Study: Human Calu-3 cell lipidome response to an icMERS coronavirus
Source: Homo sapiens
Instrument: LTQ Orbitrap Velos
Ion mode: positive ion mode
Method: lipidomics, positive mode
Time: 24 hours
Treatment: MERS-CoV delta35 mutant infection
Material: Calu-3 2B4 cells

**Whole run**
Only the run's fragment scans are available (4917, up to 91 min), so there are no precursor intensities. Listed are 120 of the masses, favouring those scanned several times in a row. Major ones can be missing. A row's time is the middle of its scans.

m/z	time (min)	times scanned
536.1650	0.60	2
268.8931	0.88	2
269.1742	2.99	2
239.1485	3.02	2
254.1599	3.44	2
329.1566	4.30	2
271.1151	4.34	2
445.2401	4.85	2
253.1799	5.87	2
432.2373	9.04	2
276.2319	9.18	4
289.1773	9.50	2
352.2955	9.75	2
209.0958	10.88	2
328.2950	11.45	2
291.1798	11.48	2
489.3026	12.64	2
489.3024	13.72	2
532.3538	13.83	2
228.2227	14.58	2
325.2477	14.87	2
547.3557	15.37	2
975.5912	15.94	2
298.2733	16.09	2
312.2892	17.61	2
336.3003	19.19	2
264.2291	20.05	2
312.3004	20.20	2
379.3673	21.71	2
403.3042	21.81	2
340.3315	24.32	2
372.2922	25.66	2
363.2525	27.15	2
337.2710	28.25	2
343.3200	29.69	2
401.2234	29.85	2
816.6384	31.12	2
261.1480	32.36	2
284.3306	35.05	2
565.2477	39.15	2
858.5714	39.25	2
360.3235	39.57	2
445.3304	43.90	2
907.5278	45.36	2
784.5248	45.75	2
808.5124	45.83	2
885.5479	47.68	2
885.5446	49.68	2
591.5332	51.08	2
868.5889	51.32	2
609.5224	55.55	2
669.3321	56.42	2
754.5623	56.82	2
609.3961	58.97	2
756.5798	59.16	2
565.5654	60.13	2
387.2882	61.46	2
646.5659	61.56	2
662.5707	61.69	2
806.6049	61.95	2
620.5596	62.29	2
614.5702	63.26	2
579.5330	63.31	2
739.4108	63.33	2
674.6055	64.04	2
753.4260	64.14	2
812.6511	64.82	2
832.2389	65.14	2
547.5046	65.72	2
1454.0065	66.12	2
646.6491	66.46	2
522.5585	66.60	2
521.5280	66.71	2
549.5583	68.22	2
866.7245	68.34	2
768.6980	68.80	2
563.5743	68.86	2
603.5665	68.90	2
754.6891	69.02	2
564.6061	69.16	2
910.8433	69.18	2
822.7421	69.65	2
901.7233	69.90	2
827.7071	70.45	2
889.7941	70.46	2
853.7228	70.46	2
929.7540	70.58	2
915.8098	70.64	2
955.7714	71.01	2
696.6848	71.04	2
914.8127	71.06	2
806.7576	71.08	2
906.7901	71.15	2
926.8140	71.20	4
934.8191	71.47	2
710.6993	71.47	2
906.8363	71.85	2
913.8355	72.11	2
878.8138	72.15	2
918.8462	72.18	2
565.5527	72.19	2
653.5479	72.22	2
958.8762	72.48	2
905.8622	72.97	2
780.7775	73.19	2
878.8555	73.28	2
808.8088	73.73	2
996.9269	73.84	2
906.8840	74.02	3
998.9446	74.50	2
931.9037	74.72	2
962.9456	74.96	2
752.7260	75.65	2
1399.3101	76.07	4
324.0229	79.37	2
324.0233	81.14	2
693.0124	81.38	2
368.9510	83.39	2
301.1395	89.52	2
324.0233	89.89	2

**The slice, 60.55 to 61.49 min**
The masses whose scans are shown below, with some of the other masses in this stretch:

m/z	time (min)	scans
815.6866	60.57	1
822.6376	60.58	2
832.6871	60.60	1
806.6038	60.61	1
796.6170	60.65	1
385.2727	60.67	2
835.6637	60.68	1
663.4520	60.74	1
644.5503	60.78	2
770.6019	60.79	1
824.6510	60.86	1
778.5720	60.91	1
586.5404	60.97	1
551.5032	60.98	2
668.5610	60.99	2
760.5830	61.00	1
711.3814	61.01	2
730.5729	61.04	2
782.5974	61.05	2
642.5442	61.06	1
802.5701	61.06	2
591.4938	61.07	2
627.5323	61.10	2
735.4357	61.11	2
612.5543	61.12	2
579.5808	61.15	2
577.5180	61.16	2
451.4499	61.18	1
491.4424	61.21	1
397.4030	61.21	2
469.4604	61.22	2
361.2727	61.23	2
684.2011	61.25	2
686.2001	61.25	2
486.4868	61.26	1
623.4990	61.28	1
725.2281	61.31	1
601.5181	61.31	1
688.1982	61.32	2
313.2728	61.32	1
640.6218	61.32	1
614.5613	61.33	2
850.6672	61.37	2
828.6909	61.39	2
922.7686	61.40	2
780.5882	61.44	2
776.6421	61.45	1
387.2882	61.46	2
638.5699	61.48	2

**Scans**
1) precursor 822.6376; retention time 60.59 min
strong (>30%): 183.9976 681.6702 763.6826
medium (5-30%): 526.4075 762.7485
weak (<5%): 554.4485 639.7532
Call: Composition C48H89NO7P+; not identified further. This scan alone may not settle the call.

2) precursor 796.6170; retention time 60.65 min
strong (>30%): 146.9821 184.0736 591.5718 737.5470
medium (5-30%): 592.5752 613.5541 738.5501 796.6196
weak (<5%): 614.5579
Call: Best ion formula, uncertain: C44H88NNaO7P+. Estimated probability 0.80.

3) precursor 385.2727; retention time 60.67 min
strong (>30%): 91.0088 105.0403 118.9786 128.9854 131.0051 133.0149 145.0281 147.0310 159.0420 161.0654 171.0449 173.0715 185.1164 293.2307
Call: Composition C25H37O3+; not identified further. This scan alone may not settle the call. Some main peaks are unassigned, so the spectrum may be mixed.

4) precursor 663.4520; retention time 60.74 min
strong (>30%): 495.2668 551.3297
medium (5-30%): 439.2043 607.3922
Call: Likely Tris(2,4-di-tert-butylphenyl)phosphate, CC(C)(C)c1ccc(OP(=O)(Oc2ccc(C(C)(C)C)cc2C(C)(C)C)Oc2ccc(C(C)(C)C)cc2C(C)(C)C)c(C(C)(C)C)c1 or a close isomer (C42H63O4P, [M+H]+). Estimated probability 0.75.
Possible structures for C42H63O4P [M+H]+ (probability): Tris(2,4-di-tert-butylphenyl)phosphate, CC(C)(C)c1ccc(OP(=O)(Oc2ccc(C(C)(C)C)cc2C(C)(C)C)Oc2ccc(C(C)(C)C)cc2C(C)(C)C)c(C(C)(C)C)c1 (40%); tris(3,5-ditert-butylphenyl) phosphate, CC(C)(C)c1cc(OP(=O)(Oc2cc(C(C)(C)C)cc(C(C)(C)C)c2)Oc2cc(C(C)(C)C)cc(C(C)(C)C)c2)cc(C(C)(C)C)c1 (4%); none of these (56%)

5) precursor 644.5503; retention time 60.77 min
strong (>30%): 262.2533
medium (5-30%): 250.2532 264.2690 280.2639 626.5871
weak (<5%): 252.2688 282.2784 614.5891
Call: Candidate ion formulas, none certain: C43H70N3O+ 0.10; C41H75NO2P+ 0.08.

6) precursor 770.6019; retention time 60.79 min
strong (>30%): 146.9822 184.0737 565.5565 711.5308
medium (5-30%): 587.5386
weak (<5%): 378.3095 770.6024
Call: Best ion formula, uncertain: C42H86NNaO7P+. Estimated probability 0.81. Class: Glycerophospholipids.

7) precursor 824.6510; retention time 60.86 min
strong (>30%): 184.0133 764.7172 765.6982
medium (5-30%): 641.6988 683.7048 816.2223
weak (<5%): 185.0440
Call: Best ion formula, uncertain: C48H91NO7P+.

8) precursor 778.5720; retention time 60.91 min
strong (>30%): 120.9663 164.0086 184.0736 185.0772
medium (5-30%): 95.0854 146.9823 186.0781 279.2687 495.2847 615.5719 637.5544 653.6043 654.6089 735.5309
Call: Best ion formula, uncertain: C43H82NNaO7P+. Estimated probability 0.70.

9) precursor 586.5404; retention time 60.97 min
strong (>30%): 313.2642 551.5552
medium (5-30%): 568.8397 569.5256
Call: Best ion formula, uncertain: C35H72NO5+. This scan alone may not settle the call.

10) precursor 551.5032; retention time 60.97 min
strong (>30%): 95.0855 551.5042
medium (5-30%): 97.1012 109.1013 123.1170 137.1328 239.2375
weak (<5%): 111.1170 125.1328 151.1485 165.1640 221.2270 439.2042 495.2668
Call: Composition C35H67O4+; not identified further. Estimated probability 1.00.

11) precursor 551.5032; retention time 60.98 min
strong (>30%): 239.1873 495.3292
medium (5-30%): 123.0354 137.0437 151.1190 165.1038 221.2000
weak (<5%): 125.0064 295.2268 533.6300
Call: Best ion formula, uncertain: C35H67O4+. This scan alone may not settle the call. Some main peaks are unassigned, so the spectrum may be mixed.

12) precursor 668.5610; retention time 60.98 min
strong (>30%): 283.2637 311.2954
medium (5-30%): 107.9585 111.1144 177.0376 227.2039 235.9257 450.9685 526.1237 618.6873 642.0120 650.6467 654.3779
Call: Best ion formula, uncertain: C43H74NO4+. This scan alone may not settle the call. Estimated probability 0.78.

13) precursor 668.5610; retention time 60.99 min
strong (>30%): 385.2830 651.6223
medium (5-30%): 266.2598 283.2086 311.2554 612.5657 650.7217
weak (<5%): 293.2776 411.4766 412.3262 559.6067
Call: Best ion formula, uncertain: C43H74NO4+. This scan alone may not settle the call. Some main peaks are unassigned, so the spectrum may be mixed.

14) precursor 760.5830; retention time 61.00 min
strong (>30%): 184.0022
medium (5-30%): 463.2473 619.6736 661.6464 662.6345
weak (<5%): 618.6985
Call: Best ion formula, uncertain: C42H83NO8P+. This scan alone may not settle the call.

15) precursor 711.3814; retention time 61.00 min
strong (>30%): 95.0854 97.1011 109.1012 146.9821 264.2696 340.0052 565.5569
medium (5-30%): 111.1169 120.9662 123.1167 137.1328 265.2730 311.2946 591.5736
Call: By mass alone: 123.1167 C9H15+, 111.1169 C8H15+, 109.1012 C8H13+, 97.1011 C7H13+, 95.0854 C7H11+.

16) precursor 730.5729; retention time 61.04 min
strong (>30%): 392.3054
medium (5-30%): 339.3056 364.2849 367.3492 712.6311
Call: Best ion formula, uncertain: C41H81NO7P+. Estimated probability 0.79.

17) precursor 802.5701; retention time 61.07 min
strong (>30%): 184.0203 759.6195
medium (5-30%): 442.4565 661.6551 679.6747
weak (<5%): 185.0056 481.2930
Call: Best ion formula, uncertain: C45H82NNaO7P+. Another ion of the same compound would help confirm this. Some main peaks are unassigned, so the spectrum may be mixed.

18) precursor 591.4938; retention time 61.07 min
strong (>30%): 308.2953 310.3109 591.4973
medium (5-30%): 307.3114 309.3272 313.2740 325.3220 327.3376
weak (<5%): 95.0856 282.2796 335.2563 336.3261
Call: Best ion formula, uncertain: C35H68NaO5+. Some main peaks are unassigned, so the spectrum may be mixed.

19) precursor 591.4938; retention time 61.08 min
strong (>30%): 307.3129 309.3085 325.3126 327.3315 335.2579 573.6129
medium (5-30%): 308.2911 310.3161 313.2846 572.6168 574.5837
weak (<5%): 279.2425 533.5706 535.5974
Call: Composition C35H68NaO5+; not identified further. This scan alone may not settle the call.

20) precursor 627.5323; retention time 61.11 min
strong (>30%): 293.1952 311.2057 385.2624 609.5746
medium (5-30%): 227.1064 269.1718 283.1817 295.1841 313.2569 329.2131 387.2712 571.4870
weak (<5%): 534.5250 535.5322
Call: Composition C41H71O4+; not identified further. This scan alone may not settle the call. Some main peaks are unassigned, so the spectrum may be mixed.

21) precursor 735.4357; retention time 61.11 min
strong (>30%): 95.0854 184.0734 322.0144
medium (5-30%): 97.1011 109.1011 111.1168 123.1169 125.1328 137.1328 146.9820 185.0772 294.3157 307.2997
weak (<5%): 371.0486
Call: Candidate ion formulas, none certain: C46H59N2O6+ 0.11. By mass alone: 123.1169 C9H15+, 111.1168 C8H15+, 109.1011 C8H13+, 97.1011 C7H13+, 95.0854 C7H11+.

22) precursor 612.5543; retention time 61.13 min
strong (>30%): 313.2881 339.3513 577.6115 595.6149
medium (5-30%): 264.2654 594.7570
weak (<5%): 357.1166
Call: Best ion formula, uncertain: C37H74NO5+. This scan alone may not settle the call. Some main peaks are unassigned, so the spectrum may be mixed.

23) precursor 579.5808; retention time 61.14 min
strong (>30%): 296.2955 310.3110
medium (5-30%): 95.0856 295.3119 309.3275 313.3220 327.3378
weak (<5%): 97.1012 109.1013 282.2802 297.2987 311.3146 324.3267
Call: Likely N-[2-(heptadecanoylamino)ethyl]octadecanamide, CCCCCCCCCCCCCCCCCC(=O)NCCNC(=O)CCCCCCCCCCCCCCCC or a close isomer (C37H74N2O2, [M+H]+). Estimated probability 0.74.

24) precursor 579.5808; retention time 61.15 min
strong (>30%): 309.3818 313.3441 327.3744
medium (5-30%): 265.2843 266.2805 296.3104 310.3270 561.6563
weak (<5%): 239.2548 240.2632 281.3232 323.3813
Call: Composition C37H75N2O2+; not identified further. This scan alone may not settle the call. Some main peaks are unassigned, so the spectrum may be mixed.

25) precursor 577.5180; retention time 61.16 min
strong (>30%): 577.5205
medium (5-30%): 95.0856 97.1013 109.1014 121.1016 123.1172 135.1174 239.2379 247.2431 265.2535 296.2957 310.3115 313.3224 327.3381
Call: C37H69O4+; most likely C37H70O5 as [M+H-H2O]+. No structure assigned. Estimated probability 0.91.

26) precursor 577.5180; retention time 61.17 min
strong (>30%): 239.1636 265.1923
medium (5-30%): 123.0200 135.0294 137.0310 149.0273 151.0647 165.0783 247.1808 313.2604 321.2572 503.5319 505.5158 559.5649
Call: Composition C37H69O4+; not identified further. This scan alone may not settle the call. Some main peaks are unassigned, so the spectrum may be mixed.

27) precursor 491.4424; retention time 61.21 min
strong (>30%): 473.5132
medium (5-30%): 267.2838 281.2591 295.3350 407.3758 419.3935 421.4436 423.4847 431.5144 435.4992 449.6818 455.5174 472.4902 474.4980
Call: Best ion formula, uncertain: C30H60NaO3+. Another ion of the same compound would help confirm this.

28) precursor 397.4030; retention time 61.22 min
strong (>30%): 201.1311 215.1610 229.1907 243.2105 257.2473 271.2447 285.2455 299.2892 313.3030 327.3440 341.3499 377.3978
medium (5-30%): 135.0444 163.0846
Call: Best ion formula, uncertain: C26H53O2+. Some main peaks are unassigned, so the spectrum may be mixed.

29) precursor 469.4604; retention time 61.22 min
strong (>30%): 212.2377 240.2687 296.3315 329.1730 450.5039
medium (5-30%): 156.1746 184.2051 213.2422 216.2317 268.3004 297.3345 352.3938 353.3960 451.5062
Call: Best ion formula, uncertain: C30H61O3+. This scan alone may not settle the call.

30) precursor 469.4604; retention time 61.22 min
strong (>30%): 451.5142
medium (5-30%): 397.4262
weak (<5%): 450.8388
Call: Best ion formula, uncertain: C30H61O3+. This scan alone may not settle the call. Some main peaks are unassigned, so the spectrum may be mixed.

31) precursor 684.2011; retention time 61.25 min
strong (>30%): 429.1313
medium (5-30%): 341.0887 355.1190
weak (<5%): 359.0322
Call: Likely siloxane background ion. This scan alone may not settle the call. Estimated probability 0.93.

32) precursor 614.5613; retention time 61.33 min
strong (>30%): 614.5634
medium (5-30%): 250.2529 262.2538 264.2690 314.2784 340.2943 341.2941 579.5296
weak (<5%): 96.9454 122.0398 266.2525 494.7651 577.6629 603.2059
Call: Best ion formula, uncertain: C37H74NO5+. The selected precursor is its M+2 isotope peak.

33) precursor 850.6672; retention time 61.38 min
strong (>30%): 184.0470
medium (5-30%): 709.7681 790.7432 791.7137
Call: Best ion formula, uncertain: C50H93NO7P+. This scan alone may not settle the call.

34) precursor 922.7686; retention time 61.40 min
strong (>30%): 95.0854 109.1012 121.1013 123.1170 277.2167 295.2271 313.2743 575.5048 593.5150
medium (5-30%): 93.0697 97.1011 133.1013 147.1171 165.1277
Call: Best ion formula, uncertain: C55H104NO9+.

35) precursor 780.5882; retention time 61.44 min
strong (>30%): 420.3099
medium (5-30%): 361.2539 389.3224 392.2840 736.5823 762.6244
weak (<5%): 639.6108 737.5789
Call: Best ion formula, uncertain: C45H83NO7P+. This scan alone may not settle the call. Estimated probability 0.67.

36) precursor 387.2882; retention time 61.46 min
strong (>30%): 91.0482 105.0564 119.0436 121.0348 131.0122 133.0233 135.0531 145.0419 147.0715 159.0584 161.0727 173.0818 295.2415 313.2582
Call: Best ion formula, uncertain: C25H39O3+. Some main peaks are unassigned, so the spectrum may be mixed.

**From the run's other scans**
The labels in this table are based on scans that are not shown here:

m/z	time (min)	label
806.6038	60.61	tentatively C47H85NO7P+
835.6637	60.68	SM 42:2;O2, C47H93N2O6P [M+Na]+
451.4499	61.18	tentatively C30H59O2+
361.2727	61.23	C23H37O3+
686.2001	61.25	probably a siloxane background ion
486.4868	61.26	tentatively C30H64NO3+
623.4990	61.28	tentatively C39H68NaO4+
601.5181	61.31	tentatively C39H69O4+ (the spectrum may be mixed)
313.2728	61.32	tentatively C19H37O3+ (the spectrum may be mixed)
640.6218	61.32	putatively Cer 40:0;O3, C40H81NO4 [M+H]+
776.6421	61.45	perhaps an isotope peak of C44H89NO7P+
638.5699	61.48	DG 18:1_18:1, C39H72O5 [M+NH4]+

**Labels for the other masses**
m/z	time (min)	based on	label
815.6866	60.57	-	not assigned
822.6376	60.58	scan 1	probably C48H89NO7P+
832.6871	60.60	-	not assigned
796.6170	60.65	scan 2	tentatively C44H88NNaO7P+
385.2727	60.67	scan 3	probably C25H37O3+ (the spectrum may be mixed)
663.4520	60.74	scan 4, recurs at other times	likely Tris(2,4-di-tert-butylphenyl)phosphate or an isomer, C42H63O4P [M+H]+, usually a lab contaminant (perhaps background, or a peak's tail)
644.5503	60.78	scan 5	not assigned
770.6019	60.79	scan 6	tentatively C42H86NNaO7P+
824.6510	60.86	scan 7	tentatively C48H91NO7P+
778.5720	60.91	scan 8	tentatively C43H82NNaO7P+
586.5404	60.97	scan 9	tentatively C35H72NO5+
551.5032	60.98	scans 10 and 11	C35H67O4+
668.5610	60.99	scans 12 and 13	tentatively C43H74NO4+
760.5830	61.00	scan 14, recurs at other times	tentatively C42H83NO8P+ (perhaps background, or a peak's tail)
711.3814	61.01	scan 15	not assigned
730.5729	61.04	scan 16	tentatively C41H81NO7P+
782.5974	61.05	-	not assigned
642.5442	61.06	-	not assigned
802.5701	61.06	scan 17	tentatively C45H82NNaO7P+ (the spectrum may be mixed)
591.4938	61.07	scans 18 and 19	tentatively C35H68NaO5+ (the spectrum may be mixed)
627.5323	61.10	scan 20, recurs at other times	probably C41H71O4+ (the spectrum may be mixed) (perhaps background, or a peak's tail)
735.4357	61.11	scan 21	not assigned
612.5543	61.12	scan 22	tentatively C37H74NO5+ (the spectrum may be mixed)
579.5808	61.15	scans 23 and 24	likely N-[2-(heptadecanoylamino)ethyl]octadecanamide or an isomer, C37H74N2O2 [M+H]+, usually a lab contaminant
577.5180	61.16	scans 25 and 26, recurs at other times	probably C37H70O5 [M+H-H2O]+ (perhaps background, or a peak's tail)
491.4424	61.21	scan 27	tentatively C30H60NaO3+
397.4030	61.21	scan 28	tentatively C26H53O2+ (the spectrum may be mixed)
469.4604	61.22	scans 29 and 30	tentatively C30H61O3+
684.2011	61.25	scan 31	probably a siloxane background ion
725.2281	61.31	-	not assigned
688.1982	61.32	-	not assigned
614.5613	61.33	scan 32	perhaps an isotope peak of C37H74NO5+
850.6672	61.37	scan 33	tentatively C50H93NO7P+
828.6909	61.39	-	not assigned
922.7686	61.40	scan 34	tentatively C55H104NO9+
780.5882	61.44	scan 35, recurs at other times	tentatively C45H83NO7P+ (perhaps background, or a peak's tail)
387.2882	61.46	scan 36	tentatively C25H39O3+ (the spectrum may be mixed)